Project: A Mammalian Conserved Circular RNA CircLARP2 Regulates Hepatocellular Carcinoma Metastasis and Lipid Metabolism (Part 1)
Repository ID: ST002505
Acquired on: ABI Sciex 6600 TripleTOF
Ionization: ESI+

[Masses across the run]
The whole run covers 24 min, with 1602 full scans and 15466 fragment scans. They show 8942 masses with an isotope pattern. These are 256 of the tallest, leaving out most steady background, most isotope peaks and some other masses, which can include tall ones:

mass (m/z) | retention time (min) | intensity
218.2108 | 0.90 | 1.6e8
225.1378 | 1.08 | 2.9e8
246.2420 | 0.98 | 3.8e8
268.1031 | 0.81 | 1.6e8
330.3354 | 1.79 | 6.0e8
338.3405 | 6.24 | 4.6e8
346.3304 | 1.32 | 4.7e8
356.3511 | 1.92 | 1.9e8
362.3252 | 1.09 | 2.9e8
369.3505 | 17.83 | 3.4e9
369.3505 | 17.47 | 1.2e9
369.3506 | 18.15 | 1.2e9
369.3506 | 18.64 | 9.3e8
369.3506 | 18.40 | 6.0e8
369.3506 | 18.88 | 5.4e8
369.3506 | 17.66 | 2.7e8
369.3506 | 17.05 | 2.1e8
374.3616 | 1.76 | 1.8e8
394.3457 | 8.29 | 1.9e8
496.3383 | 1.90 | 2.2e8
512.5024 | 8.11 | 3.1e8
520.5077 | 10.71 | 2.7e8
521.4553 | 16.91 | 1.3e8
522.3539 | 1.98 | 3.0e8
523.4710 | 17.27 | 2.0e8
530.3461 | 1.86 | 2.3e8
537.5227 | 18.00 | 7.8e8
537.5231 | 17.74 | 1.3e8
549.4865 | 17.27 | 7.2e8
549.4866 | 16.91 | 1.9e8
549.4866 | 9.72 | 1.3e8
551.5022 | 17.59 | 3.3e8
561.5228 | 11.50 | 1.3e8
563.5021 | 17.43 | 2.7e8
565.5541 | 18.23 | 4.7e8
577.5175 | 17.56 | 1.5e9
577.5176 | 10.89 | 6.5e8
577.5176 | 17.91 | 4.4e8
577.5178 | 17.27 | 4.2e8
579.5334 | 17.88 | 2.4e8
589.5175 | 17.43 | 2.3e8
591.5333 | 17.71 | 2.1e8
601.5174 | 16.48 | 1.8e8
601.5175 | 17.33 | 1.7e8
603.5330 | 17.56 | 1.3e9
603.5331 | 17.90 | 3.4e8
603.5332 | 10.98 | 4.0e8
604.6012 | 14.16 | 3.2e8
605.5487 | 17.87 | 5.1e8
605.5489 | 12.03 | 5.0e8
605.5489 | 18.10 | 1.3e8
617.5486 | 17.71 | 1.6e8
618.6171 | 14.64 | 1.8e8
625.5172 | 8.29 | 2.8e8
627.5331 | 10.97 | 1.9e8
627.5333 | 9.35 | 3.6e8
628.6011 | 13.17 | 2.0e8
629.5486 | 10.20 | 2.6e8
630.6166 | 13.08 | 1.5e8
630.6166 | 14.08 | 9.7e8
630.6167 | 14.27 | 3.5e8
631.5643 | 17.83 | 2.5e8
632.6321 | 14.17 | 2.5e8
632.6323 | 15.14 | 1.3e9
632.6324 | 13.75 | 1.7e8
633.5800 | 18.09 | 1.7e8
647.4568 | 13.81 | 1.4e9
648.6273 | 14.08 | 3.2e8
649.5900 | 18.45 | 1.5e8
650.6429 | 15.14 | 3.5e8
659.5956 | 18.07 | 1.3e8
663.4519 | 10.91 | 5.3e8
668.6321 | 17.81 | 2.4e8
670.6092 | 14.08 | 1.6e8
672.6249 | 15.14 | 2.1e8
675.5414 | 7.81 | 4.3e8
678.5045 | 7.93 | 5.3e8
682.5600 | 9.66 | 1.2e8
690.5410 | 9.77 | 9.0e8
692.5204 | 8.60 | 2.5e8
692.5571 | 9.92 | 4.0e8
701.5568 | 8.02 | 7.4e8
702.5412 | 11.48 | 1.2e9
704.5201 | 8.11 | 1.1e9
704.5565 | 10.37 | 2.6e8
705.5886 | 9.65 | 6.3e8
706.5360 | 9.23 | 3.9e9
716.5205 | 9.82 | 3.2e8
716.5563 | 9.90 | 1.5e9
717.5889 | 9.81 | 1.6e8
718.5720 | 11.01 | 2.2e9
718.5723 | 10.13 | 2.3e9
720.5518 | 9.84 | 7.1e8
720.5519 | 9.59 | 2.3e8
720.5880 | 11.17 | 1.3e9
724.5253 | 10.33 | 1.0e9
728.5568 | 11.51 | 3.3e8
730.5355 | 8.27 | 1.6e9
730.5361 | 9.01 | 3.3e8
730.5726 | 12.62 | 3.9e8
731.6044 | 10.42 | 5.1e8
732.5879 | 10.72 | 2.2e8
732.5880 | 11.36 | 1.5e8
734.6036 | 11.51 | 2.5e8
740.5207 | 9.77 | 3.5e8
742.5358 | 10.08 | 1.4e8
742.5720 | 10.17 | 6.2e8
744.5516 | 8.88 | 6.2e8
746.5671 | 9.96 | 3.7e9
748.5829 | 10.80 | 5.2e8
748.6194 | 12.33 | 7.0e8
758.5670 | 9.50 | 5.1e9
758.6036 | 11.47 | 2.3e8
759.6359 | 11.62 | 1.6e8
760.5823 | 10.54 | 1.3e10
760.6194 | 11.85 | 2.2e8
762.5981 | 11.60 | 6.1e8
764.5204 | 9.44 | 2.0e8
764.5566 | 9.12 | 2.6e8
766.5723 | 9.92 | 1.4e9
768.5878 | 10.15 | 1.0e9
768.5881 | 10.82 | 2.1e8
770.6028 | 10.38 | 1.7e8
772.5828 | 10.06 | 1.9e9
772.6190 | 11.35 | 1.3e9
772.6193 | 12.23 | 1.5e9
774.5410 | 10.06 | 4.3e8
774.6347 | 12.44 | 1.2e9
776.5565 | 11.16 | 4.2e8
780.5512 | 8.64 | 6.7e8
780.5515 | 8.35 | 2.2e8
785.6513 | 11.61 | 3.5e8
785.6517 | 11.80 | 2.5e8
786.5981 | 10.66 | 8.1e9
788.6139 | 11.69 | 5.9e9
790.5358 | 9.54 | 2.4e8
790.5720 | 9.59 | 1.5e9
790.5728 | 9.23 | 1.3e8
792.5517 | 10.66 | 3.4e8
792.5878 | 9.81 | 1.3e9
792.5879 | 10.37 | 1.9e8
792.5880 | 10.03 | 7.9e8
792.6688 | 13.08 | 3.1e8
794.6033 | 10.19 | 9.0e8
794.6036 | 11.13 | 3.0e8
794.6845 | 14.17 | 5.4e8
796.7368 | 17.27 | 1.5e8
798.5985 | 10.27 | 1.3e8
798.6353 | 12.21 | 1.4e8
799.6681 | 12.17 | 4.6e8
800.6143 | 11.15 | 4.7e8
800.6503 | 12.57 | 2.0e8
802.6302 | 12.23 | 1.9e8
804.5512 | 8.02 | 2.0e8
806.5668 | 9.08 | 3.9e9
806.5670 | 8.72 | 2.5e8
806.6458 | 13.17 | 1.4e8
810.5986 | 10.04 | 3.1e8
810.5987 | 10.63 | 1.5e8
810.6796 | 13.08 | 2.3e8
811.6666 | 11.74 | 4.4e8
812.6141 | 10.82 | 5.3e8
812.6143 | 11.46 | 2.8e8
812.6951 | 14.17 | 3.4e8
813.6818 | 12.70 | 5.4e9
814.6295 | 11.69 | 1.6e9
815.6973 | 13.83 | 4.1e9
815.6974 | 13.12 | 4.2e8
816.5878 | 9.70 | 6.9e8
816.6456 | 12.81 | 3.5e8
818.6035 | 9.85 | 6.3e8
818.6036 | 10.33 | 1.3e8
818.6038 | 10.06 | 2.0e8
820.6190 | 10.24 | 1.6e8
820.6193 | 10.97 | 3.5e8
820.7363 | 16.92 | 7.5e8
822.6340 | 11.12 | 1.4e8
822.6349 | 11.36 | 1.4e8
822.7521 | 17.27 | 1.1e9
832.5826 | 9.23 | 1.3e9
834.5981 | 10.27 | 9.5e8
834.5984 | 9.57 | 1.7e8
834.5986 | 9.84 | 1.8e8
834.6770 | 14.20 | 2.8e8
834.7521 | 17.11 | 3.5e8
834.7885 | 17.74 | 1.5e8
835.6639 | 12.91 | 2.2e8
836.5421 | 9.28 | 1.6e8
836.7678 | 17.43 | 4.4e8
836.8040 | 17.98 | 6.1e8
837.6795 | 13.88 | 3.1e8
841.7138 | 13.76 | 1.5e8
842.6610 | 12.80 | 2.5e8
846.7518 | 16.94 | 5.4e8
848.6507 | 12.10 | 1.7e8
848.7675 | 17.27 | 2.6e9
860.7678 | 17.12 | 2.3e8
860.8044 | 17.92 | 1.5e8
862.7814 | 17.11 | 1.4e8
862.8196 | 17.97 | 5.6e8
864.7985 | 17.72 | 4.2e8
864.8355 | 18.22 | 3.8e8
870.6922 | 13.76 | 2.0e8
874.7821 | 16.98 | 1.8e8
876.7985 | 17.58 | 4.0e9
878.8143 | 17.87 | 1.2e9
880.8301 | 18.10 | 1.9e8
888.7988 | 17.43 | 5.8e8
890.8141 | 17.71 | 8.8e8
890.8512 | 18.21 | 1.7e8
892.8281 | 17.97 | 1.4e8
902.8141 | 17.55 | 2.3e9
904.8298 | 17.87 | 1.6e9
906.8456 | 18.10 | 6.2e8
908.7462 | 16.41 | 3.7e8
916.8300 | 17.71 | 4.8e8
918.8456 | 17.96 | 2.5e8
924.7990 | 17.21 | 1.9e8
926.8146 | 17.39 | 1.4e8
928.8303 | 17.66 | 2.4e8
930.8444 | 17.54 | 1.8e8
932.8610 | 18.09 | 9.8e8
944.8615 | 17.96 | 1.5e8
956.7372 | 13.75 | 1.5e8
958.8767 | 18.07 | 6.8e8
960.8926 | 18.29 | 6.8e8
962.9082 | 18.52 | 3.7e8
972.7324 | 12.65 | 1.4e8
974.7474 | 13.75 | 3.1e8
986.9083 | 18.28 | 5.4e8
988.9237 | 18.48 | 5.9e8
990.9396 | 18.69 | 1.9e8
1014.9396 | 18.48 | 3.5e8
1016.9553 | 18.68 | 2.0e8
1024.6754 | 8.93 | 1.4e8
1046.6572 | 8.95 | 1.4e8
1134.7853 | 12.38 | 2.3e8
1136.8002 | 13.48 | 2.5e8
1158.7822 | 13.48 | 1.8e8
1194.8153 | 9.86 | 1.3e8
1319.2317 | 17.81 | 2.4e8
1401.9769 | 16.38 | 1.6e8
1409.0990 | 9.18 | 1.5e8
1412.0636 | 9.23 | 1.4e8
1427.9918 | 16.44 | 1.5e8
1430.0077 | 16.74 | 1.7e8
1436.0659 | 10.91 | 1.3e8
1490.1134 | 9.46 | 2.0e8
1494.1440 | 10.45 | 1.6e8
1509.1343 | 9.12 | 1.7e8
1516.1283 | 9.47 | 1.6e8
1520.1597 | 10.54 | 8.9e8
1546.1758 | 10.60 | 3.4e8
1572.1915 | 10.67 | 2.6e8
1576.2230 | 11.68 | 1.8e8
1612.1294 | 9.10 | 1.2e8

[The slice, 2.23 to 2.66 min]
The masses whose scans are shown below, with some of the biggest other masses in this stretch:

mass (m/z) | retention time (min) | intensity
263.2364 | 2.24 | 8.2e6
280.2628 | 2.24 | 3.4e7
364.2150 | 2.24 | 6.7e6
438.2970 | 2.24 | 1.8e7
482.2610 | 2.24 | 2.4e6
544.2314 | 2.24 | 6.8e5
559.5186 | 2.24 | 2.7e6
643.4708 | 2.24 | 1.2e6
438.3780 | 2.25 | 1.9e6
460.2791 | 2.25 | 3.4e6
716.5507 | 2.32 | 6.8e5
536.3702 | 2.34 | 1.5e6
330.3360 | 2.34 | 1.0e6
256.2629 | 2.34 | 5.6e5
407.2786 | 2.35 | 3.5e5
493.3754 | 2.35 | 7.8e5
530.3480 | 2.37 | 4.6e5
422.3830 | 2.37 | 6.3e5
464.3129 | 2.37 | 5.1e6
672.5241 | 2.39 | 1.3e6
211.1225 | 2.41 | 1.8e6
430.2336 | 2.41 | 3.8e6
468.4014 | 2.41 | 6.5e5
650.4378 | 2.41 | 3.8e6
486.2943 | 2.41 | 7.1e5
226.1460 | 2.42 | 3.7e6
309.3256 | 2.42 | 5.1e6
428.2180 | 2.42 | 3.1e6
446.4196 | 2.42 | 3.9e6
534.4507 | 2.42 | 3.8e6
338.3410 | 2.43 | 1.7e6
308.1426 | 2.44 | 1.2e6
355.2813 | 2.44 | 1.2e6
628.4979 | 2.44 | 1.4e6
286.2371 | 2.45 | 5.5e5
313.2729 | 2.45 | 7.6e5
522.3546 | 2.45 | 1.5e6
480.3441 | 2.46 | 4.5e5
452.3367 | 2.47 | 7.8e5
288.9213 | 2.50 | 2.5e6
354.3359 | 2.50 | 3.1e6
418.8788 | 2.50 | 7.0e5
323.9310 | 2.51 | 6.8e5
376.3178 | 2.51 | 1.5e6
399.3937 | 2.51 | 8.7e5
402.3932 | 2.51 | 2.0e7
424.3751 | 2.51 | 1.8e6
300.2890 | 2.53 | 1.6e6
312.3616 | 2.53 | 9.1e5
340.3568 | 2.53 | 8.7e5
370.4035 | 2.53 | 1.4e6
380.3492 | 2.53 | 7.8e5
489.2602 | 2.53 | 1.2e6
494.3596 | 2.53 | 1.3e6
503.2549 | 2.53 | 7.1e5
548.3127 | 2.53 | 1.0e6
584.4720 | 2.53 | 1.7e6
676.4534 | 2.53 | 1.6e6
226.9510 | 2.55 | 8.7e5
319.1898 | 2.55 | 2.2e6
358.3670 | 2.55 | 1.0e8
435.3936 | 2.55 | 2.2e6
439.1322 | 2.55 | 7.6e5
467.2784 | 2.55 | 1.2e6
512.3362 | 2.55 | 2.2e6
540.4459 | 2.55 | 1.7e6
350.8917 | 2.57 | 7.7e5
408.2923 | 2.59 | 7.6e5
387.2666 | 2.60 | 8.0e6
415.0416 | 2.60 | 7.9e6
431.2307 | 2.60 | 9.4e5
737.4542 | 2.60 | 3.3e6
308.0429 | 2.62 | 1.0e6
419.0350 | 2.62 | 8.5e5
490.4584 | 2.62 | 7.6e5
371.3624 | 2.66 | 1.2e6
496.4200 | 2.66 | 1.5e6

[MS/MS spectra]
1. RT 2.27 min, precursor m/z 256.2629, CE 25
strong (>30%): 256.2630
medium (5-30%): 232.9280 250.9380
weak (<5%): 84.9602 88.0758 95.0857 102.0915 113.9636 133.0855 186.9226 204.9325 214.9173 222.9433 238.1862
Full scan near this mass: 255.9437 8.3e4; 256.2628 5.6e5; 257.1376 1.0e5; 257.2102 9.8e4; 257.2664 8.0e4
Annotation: Tentative composition C16H34NO+. This spectrum alone may not be enough to confirm it.

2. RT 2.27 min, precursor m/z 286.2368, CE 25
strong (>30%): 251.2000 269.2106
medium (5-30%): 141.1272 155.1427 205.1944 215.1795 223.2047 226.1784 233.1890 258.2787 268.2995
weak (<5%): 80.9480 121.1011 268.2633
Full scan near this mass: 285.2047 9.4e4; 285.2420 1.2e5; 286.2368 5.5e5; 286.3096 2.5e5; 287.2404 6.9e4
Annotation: Ion C16H32NO3+, likely [M+NH4]+ of C16H28O3; structure open.
Fragment ions: 121.1011 = C9H13+; 141.1272 = C9H17O+ loss of C7H15NO2; 155.1427 = C10H19O+ loss of C6H13NO2; 205.1944 = C15H25+; 215.1795 = C16H23+; 251.2000 = C16H27O2+ loss of H2O + NH3; 269.2106 = C16H29O3+ loss of NH3

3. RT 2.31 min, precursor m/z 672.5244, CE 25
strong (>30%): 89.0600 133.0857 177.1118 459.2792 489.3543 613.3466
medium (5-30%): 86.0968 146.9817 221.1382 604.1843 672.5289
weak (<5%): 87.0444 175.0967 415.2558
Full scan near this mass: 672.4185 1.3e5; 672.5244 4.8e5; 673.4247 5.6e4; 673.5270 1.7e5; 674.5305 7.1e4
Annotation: Ion C34H74NO11+, likely [M+NH4]+ of C34H70O11; structure open. Likely class: Organooxygen compounds.
Candidates for C34H70O11 [M+NH4]+, with the chance of each: 44% CCCCCCCCCCCCCCOCCOCCOCCOCCOCCOCCOCCOCCOCCOCCO; 56% something else
Fragment ions: 87.0444 = C4H7O2+; 89.0600 = C4H9O2+; 133.0857 = C6H13O3+; 177.1118 = C8H17O4+; 221.1382 = C10H21O5+; 459.2792 = C20H43O11+; 672.5289 = precursor

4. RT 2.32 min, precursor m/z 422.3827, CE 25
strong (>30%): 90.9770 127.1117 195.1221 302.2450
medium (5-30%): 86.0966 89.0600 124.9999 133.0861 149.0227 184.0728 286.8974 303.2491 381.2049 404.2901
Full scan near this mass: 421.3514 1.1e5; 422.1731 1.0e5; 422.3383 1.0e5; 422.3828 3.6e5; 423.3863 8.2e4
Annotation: Tentative composition C23H52NO5+. This spectrum alone may not be enough to confirm it.
Candidates for C23H48O5 [M+NH4]+, with the chance of each: 26% 2-[2-[2-(2-pentadecoxyethoxy)ethoxy]ethoxy]ethanol, CCCCCCCCCCCCCCCOCCOCCOCCOCCO; 74% something else
Fragment ions: 127.1117 = C8H15O+; 195.1221 = C8H19O5+

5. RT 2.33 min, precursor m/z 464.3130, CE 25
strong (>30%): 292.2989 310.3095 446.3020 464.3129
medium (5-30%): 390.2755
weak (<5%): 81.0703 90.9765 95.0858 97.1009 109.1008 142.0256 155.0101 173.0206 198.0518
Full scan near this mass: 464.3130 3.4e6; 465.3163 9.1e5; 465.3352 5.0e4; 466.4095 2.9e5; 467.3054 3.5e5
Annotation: The ion is C23H47NO6P+.

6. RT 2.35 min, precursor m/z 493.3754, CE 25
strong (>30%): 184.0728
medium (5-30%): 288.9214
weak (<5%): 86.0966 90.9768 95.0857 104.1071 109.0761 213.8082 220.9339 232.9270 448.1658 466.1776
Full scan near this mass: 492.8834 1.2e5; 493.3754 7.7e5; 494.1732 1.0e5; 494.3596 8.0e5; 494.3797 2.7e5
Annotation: Tentative composition C25H54N2O5P+.
Candidates for C25H53N2O5P [M+H]+, with the chance of each: 16% CCCCCCCCCCCCCCCCCC(=O)NCCOP(=O)([O-])OCC[N+](C)(C)C; 6% CCCCCCCCCCCCCC(=O)NC(CCCC)COP(=O)([O-])OCC[N+](C)(C)C; 4% CCCCCCCCCC(=O)NC(CCCCCCCC)COP(=O)([O-])OCC[N+](C)(C)C (in silico); 74% something else
Fragment ions: 184.0728 = C5H15NO4P+

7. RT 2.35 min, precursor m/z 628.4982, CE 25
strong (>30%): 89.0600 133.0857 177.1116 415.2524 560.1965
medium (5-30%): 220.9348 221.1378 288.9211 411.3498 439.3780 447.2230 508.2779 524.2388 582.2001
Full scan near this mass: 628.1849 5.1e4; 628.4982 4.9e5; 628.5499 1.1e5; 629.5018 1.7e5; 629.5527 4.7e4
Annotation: [M+NH4]+ of C32H66O10; a weak lead is CCCCCCCCCCCCCCOCCOCCOCCOCCOCCOCCOCCOCCOCCO or something close to it. Likely class: Organooxygen compounds.
Fragment ions: 89.0600 = C4H9O2+; 133.0857 = C6H13O3+; 177.1116 = C8H17O4+; 221.1378 = C10H21O5+

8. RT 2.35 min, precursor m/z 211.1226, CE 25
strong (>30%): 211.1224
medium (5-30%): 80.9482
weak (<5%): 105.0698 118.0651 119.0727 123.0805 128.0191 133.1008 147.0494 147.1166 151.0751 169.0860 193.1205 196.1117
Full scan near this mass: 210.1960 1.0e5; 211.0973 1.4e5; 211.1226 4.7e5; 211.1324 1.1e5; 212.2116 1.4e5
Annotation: Tentative composition C14H15N2+.

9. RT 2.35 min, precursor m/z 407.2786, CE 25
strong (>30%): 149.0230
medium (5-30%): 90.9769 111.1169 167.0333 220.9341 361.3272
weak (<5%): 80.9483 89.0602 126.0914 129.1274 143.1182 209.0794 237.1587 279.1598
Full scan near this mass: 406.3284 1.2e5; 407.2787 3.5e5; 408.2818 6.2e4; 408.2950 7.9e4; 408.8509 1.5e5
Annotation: Ion C24H39O5+, likely [M+H]+ of C24H38O5; structure open. Likely class: Benzene and substituted derivatives.
Candidates for C24H38O5 [M+H]+, with the chance of each: 5% CCCCC(CC)COC(=O)c1ccccc1C(=O)OCC(CC)CC(O)CC; 5% CCCCCCCCOC(=O)c1ccccc1C(=O)OCCCCCCCCO (in silico); 90% something else
Fragment ions: 111.1169 = C8H15+; 149.0230 = C8H5O3+; 167.0333 = C8H7O4+

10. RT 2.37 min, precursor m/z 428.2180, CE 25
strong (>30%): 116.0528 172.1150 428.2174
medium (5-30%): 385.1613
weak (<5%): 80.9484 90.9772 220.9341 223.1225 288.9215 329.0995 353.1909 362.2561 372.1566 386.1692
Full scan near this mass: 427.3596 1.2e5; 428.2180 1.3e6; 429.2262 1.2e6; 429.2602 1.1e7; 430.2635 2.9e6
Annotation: Candidate ion formulas, none certain: C24H34N3S2+, score 0.17.

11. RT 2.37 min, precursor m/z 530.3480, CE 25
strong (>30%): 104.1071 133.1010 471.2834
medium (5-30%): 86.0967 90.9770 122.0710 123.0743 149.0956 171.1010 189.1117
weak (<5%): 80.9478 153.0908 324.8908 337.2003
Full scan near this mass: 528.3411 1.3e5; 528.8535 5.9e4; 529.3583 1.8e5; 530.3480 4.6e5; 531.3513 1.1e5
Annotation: Fragments with one fitting formula: 133.1010 C10H13+, 122.0710 C6H8N3+, 104.1071 C5H14NO+, 86.0967 C5H12N+.

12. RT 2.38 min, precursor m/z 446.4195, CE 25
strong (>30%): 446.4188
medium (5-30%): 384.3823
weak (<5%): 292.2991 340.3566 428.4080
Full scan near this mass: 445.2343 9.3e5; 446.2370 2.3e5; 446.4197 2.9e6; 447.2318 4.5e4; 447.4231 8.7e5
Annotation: Ion C26H56NO4+, likely [M+H]+ of C26H55NO4; structure open.

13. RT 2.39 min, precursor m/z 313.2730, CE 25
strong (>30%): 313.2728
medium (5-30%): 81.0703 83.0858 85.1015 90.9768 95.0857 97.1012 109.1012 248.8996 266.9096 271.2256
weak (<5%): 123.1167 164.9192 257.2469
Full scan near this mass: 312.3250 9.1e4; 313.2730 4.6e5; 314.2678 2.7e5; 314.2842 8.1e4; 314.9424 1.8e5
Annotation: The ion is C19H37O3+.
Fragment ions: 81.0703 = C6H9+; 83.0858 = C6H11+; 85.1015 = C6H13+; 95.0857 = C7H11+; 97.1012 = C7H13+; 109.1012 = C8H13+; 123.1167 = C9H15+ loss of C10H22O3; 257.2469 = C16H33O2+ loss of C3H4O; 313.2728 = precursor

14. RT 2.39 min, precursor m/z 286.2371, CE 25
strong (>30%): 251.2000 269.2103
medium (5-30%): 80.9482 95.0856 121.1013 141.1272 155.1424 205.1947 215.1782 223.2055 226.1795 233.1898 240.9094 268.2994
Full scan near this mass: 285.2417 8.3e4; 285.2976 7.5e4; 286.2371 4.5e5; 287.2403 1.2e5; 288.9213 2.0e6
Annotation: Ion C16H32NO3+, likely [M+NH4]+ of C16H28O3; structure open.
Fragment ions: 95.0856 = C7H11+ loss of C9H21NO3; 121.1013 = C9H13+; 141.1272 = C9H17O+ loss of C7H15NO2; 155.1424 = C10H19O+ loss of C6H13NO2; 205.1947 = C15H25+; 223.2055 = C15H27O+ loss of CH5NO2; 226.1795 = C13H24NO2+ loss of C3H8O; 233.1898 = C16H25O+ loss of 2 H2O + NH3; 251.2000 = C16H27O2+ loss of H2O + NH3; 269.2103 = C16H29O3+ loss of NH3

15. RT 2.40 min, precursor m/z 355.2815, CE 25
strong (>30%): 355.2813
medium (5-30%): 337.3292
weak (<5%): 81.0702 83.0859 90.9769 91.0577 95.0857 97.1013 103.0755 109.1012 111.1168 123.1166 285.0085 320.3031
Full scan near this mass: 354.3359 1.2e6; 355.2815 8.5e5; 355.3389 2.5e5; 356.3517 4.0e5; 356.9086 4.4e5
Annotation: Fragments with one fitting formula: 123.1166 C9H15+, 111.1168 C8H15+, 109.1012 C8H13+, 103.0755 C5H11O2+, 97.1013 C7H13+, 95.0857 C7H11+, 83.0859 C6H11+, 81.0702 C6H9+.

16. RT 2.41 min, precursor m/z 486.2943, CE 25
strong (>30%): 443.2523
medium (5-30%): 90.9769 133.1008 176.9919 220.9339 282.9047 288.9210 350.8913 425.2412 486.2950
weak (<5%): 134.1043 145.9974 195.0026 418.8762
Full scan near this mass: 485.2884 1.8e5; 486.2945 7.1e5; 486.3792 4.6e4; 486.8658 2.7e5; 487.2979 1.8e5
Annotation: A weak lead: LPE O-18:2, C23H46NO6P, [M+Na]+.
Fragment ions: 133.1008 = C10H13+; 176.9919 = C3H7NaO5P+; 443.2523 = C21H41NaO6P+ loss of C2H5N; 486.2950 = precursor

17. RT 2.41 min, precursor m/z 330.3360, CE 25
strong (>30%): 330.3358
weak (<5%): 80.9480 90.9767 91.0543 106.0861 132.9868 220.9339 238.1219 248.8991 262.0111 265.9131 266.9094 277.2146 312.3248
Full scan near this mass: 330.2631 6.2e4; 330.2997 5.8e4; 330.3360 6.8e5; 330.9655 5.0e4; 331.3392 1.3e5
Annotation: Fragments with one fitting formula: 106.0861 C4H12NO2+, 91.0543 C7H7+.

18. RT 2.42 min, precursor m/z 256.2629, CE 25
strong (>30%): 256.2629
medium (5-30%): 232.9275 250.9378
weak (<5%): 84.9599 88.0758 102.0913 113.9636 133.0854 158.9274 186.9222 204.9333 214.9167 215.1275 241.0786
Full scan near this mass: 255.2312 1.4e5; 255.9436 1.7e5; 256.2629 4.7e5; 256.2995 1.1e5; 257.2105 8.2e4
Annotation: Tentative composition C16H34NO+. This spectrum alone may not be enough to confirm it.

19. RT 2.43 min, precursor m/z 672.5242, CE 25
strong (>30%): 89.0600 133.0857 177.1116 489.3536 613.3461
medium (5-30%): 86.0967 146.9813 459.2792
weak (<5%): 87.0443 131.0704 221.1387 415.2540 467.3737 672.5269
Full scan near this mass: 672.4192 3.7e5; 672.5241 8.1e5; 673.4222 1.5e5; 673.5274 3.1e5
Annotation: Ion C34H74NO11+, likely [M+NH4]+ of C34H70O11; structure open. Likely class: Organooxygen compounds.
Candidates for C34H70O11 [M+NH4]+, with the chance of each: 44% CCCCCCCCCCCCCCOCCOCCOCCOCCOCCOCCOCCOCCOCCOCCO; 56% something else
Fragment ions: 87.0443 = C4H7O2+; 89.0600 = C4H9O2+; 133.0857 = C6H13O3+; 177.1116 = C8H17O4+; 221.1387 = C10H21O5+; 459.2792 = C20H43O11+; 672.5269 = precursor

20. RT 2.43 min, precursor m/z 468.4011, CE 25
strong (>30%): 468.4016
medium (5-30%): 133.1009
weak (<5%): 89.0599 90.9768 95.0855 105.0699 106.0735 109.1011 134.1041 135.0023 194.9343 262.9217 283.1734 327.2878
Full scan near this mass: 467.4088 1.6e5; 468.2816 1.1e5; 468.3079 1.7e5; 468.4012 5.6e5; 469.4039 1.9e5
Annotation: Appears at about the same time as scan 12, and together they fit one molecule, C26H55NO4, as [M+H]+ there and [M+Na]+ here. That would make the ion C26H55NNaO4+.

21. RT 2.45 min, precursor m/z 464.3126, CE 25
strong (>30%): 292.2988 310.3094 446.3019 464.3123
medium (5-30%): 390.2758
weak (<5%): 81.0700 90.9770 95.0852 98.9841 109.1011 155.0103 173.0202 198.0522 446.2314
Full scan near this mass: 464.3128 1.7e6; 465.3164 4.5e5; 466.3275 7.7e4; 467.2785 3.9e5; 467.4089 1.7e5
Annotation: The ion is C23H47NO6P+.

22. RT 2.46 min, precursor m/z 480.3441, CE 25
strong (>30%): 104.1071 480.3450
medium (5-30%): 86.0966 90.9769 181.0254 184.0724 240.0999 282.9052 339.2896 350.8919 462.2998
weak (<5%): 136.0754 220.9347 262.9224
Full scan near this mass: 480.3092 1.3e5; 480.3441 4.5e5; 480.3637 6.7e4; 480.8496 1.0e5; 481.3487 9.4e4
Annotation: Likely the lipid LPC O-16:1 (C24H50NO6P, [M+H]+).
Fragment ions: 86.0966 = C5H12N+; 104.1071 = C5H14NO+; 136.0754 = C8H10NO+; 181.0254 = C5H10O5P+; 184.0724 = C5H15NO4P+; 240.0999 = C8H19NO5P+; 339.2896 = C21H39O3+; 480.3450 = precursor

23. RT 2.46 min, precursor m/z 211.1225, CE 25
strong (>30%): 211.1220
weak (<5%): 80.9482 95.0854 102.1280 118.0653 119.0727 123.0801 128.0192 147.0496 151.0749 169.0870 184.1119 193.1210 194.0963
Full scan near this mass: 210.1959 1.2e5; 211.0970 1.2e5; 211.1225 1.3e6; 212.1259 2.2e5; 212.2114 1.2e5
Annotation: Tentative composition C14H15N2+.

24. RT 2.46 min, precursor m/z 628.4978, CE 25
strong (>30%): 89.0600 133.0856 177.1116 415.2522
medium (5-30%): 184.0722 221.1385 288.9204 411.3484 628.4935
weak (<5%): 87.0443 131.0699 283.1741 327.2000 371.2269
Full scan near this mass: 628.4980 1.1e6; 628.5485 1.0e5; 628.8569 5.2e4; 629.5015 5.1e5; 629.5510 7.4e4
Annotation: [M+NH4]+ of C32H66O10; a weak lead is CCCCCCCCCCCCCCOCCOCCOCCOCCOCCOCCOCCOCCOCCO or something close to it. Likely class: Organooxygen compounds.
Fragment ions: 89.0600 = C4H9O2+; 133.0856 = C6H13O3+; 177.1116 = C8H17O4+; 221.1385 = C10H21O5+; 371.2269 = C16H35O9+; 628.4935 = precursor

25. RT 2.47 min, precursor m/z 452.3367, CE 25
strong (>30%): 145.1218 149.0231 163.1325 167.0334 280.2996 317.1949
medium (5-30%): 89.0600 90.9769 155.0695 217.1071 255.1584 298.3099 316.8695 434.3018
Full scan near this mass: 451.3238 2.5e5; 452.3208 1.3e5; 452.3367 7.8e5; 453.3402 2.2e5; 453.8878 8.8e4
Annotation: The ion is C26H46NO5+. Likely class: Benzene and substituted derivatives. A better scan would help confirm this.
Fragment ions: 145.1218 = C8H17O2+; 149.0231 = C8H5O3+; 155.0695 = C8H11O3+; 163.1325 = C8H19O3+; 167.0334 = C8H7O4+; 217.1071 = C10H17O5+; 255.1584 = C14H23O4+ loss of C12H23NO; 280.2996 = C19H38N+ loss of C7H8O5; 298.3099 = C19H40NO+ loss of C7H6O4; 434.3018 = C26H42O5+•

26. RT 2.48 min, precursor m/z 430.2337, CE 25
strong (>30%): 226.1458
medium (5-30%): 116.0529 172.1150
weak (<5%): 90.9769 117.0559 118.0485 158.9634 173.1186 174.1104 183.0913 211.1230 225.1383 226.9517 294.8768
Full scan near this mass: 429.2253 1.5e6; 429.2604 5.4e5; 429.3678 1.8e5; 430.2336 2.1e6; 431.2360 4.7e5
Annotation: Candidate ion formulas, none certain: C24H36N3S2+, score 0.42.

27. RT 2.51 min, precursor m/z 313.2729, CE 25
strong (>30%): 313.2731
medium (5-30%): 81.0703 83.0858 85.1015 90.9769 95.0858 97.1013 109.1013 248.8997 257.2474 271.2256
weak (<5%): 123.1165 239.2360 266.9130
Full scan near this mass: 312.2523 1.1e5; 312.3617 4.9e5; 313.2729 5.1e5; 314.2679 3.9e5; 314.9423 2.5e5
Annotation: Likely the lipid MG 16:0 (C19H38O4, [M+H-H2O]+).
Fragment ions: 81.0703 = C6H9+; 83.0858 = C6H11+; 85.1015 = C6H13+; 95.0858 = C7H11+; 97.1013 = C7H13+; 109.1013 = C8H13+; 123.1165 = C9H15+ loss of C10H22O3; 257.2474 = C16H33O2+ loss of C3H4O; 313.2731 = precursor

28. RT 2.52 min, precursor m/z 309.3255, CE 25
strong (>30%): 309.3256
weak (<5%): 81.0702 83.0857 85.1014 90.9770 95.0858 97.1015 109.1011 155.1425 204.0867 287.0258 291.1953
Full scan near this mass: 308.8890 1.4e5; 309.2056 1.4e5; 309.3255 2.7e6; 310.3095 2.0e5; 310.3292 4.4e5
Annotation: The ion is C20H41N2+. This ion alone may not settle the call.

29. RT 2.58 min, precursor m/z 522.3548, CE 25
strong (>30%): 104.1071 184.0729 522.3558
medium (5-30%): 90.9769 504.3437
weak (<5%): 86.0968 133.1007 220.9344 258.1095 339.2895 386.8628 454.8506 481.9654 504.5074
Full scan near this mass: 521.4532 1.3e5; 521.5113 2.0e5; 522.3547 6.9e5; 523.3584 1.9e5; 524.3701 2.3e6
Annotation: Fragments are those of a lysophosphatidylcholine. Mass fits LPC 18:1, C26H52NO7P, as [M+H]+.
Fragment ions: 104.1071 = C5H14NO+; 133.1007 = C10H13+; 184.0729 = C5H15NO4P+; 504.3437 = C26H51NO6P+ loss of H2O; 522.3558 = precursor

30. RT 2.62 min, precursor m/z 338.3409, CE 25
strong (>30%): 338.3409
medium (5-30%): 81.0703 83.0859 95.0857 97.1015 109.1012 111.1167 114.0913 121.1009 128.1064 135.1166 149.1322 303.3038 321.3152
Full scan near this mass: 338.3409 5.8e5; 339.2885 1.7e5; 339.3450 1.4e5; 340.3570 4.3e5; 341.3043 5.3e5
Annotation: Ion C22H44NO+, likely [M+H]+ of C22H43NO; structure open. Likely class: Fatty Acyls.
Fragment ions: 81.0703 = C6H9+; 83.0859 = C6H11+; 95.0857 = C7H11+; 97.1015 = C7H13+; 109.1012 = C8H13+; 111.1167 = C8H15+; 114.0913 = C6H12NO+; 121.1009 = C9H13+; 128.1064 = C7H14NO+; 135.1166 = C10H15+; 149.1322 = C11H17+; 303.3038 = C22H39+ loss of H2O + NH3; 321.3152 = C22H41O+ loss of NH3; 338.3409 = precursor

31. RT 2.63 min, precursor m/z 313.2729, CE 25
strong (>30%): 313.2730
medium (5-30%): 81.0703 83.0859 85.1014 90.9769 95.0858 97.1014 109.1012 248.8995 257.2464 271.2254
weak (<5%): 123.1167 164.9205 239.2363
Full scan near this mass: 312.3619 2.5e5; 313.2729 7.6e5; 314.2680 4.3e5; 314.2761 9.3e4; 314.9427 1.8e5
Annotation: The ion is C19H37O3+. Possibly formed in the source.
Fragment ions: 81.0703 = C6H9+; 83.0859 = C6H11+; 85.1014 = C6H13+; 95.0858 = C7H11+; 97.1014 = C7H13+; 109.1012 = C8H13+; 123.1167 = C9H15+ loss of C10H22O3; 239.2363 = C16H31O+ loss of C3H6O2; 313.2730 = precursor

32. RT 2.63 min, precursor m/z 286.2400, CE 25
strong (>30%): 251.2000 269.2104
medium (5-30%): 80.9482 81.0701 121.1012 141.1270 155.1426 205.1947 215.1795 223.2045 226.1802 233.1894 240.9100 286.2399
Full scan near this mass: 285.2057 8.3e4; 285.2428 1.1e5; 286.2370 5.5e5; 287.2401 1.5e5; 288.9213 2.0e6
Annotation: Fragments with one fitting formula: 81.0701 C6H9+.

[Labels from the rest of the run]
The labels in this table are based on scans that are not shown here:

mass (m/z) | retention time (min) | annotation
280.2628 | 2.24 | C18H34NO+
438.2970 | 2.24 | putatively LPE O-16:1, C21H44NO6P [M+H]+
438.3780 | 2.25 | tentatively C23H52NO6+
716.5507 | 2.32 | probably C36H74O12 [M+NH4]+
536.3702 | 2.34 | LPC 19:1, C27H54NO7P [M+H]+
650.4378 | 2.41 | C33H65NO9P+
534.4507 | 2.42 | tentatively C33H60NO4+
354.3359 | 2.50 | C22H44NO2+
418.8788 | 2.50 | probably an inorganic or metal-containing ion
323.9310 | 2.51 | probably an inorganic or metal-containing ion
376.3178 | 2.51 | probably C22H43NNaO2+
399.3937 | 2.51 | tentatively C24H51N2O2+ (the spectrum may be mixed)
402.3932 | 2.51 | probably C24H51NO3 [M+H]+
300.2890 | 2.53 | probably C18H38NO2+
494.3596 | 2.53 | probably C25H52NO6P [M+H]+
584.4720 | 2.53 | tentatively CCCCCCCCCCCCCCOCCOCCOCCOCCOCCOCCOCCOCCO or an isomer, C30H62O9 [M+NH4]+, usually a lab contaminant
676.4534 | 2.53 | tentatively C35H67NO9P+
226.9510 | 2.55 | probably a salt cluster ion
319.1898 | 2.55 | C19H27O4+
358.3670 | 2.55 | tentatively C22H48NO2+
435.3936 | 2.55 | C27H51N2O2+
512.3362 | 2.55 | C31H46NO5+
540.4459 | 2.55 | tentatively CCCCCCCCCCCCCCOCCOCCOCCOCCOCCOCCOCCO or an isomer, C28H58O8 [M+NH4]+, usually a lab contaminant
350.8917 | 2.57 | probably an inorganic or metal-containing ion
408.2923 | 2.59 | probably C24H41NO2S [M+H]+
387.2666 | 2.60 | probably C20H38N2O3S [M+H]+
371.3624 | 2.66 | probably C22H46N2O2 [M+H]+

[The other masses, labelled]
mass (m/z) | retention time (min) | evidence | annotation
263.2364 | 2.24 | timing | probably [M+H-NH3]+ of the molecule that gives 280.2628 (C18H33NO)
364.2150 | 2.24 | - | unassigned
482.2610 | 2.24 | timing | probably [M+2Na-H]+ of the molecule that gives 438.2970 (putatively LPE O-16:1)
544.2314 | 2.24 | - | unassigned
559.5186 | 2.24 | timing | probably [2M+H]+ of the molecule that gives 280.2628 (C18H33NO)
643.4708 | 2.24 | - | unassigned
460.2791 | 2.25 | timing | probably [M+Na]+ of the molecule that gives 438.2970 (putatively LPE O-16:1)
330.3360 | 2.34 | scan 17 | unassigned
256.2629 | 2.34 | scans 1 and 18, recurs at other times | tentatively C16H34NO+ (perhaps background, or a peak's tail)
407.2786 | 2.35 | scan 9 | probably C24H38O5 [M+H]+
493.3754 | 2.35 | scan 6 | tentatively C25H54N2O5P+
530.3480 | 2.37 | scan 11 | unassigned
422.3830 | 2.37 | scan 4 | tentatively C23H52NO5+
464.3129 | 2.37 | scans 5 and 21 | probably C23H47NO6P+
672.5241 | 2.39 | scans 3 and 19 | probably C34H70O11 [M+NH4]+
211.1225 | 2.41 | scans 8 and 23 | tentatively C14H15N2+
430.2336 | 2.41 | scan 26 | unassigned
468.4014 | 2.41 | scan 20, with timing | probably [M+Na]+ of the molecule that gives 446.4196 (C26H55NO4)
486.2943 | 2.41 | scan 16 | tentatively LPE O-18:2, C23H46NO6P [M+Na]+
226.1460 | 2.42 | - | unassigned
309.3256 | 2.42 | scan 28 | probably C20H41N2+
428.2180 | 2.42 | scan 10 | unassigned
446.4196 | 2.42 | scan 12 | probably C26H55NO4 [M+H]+
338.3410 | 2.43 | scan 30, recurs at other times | probably C22H43NO [M+H]+ (perhaps background, or a peak's tail)
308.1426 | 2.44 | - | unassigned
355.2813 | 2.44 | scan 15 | unassigned
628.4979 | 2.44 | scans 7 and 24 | tentatively CCCCCCCCCCCCCCOCCOCCOCCOCCOCCOCCOCCOCCOCCO or an isomer, C32H66O10 [M+NH4]+, usually a lab contaminant
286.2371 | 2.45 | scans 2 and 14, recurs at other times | probably C16H28O3 [M+NH4]+ (perhaps background, or a peak's tail)
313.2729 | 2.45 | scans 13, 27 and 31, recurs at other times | likely MG 16:0, C19H38O4 [M+H-H2O]+ (perhaps background, or a peak's tail)
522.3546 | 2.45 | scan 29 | LPC 18:1, C26H52NO7P [M+H]+
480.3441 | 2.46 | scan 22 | likely LPC O-16:1, C24H50NO6P [M+H]+
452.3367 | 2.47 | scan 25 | probably C26H46NO5+
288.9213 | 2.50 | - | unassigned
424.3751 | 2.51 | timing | probably [M+Na]+ of the molecule that gives 402.3932 (C24H51NO3)
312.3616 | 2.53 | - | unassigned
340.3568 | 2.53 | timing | probably [M+H-H2O]+ of the molecule that gives 358.3670 (tentatively C22H47NO2)
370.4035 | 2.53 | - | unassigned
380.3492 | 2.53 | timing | probably [M+Na]+ of the molecule that gives 358.3670 (tentatively C22H47NO2)
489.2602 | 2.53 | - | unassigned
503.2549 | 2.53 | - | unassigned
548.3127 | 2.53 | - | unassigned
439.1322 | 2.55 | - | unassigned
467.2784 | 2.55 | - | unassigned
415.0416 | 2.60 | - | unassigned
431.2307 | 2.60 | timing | probably [M+2Na-H]+ of the molecule that gives 387.2666 (C20H38N2O3S)
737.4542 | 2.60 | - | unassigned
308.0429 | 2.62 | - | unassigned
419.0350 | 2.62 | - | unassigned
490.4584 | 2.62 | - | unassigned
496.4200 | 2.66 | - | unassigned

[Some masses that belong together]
- At 2.24 min, 3 masses probably come from one molecule, putatively LPE O-16:1 (C21H44NO6P): 438.2970 [M+H]+, 460.2791 [M+Na]+ and 482.2610 [M+2Na-H]+.
- At 2.24 min, 3 masses probably come from one molecule, C18H33NO: 280.2628 [M+H]+, 559.5186 [2M+H]+ and 263.2364 [M+H-NH3]+.
- At 2.42 min, 2 masses probably come from one molecule, C26H55NO4: 446.4196 [M+H]+ and 468.4014 [M+Na]+.
- At 2.51 min, 2 masses probably come from one molecule, C24H51NO3: 402.3932 [M+H]+ and 424.3751 [M+Na]+.
- At 2.55 min, 3 masses probably come from one molecule, C22H47NO2: 358.3670 [M+H]+, 380.3492 [M+Na]+ and 340.3568 [M+H-H2O]+.
- At 2.60 min, 2 masses probably come from one molecule, C20H38N2O3S: 387.2666 [M+H]+ and 431.2307 [M+2Na-H]+.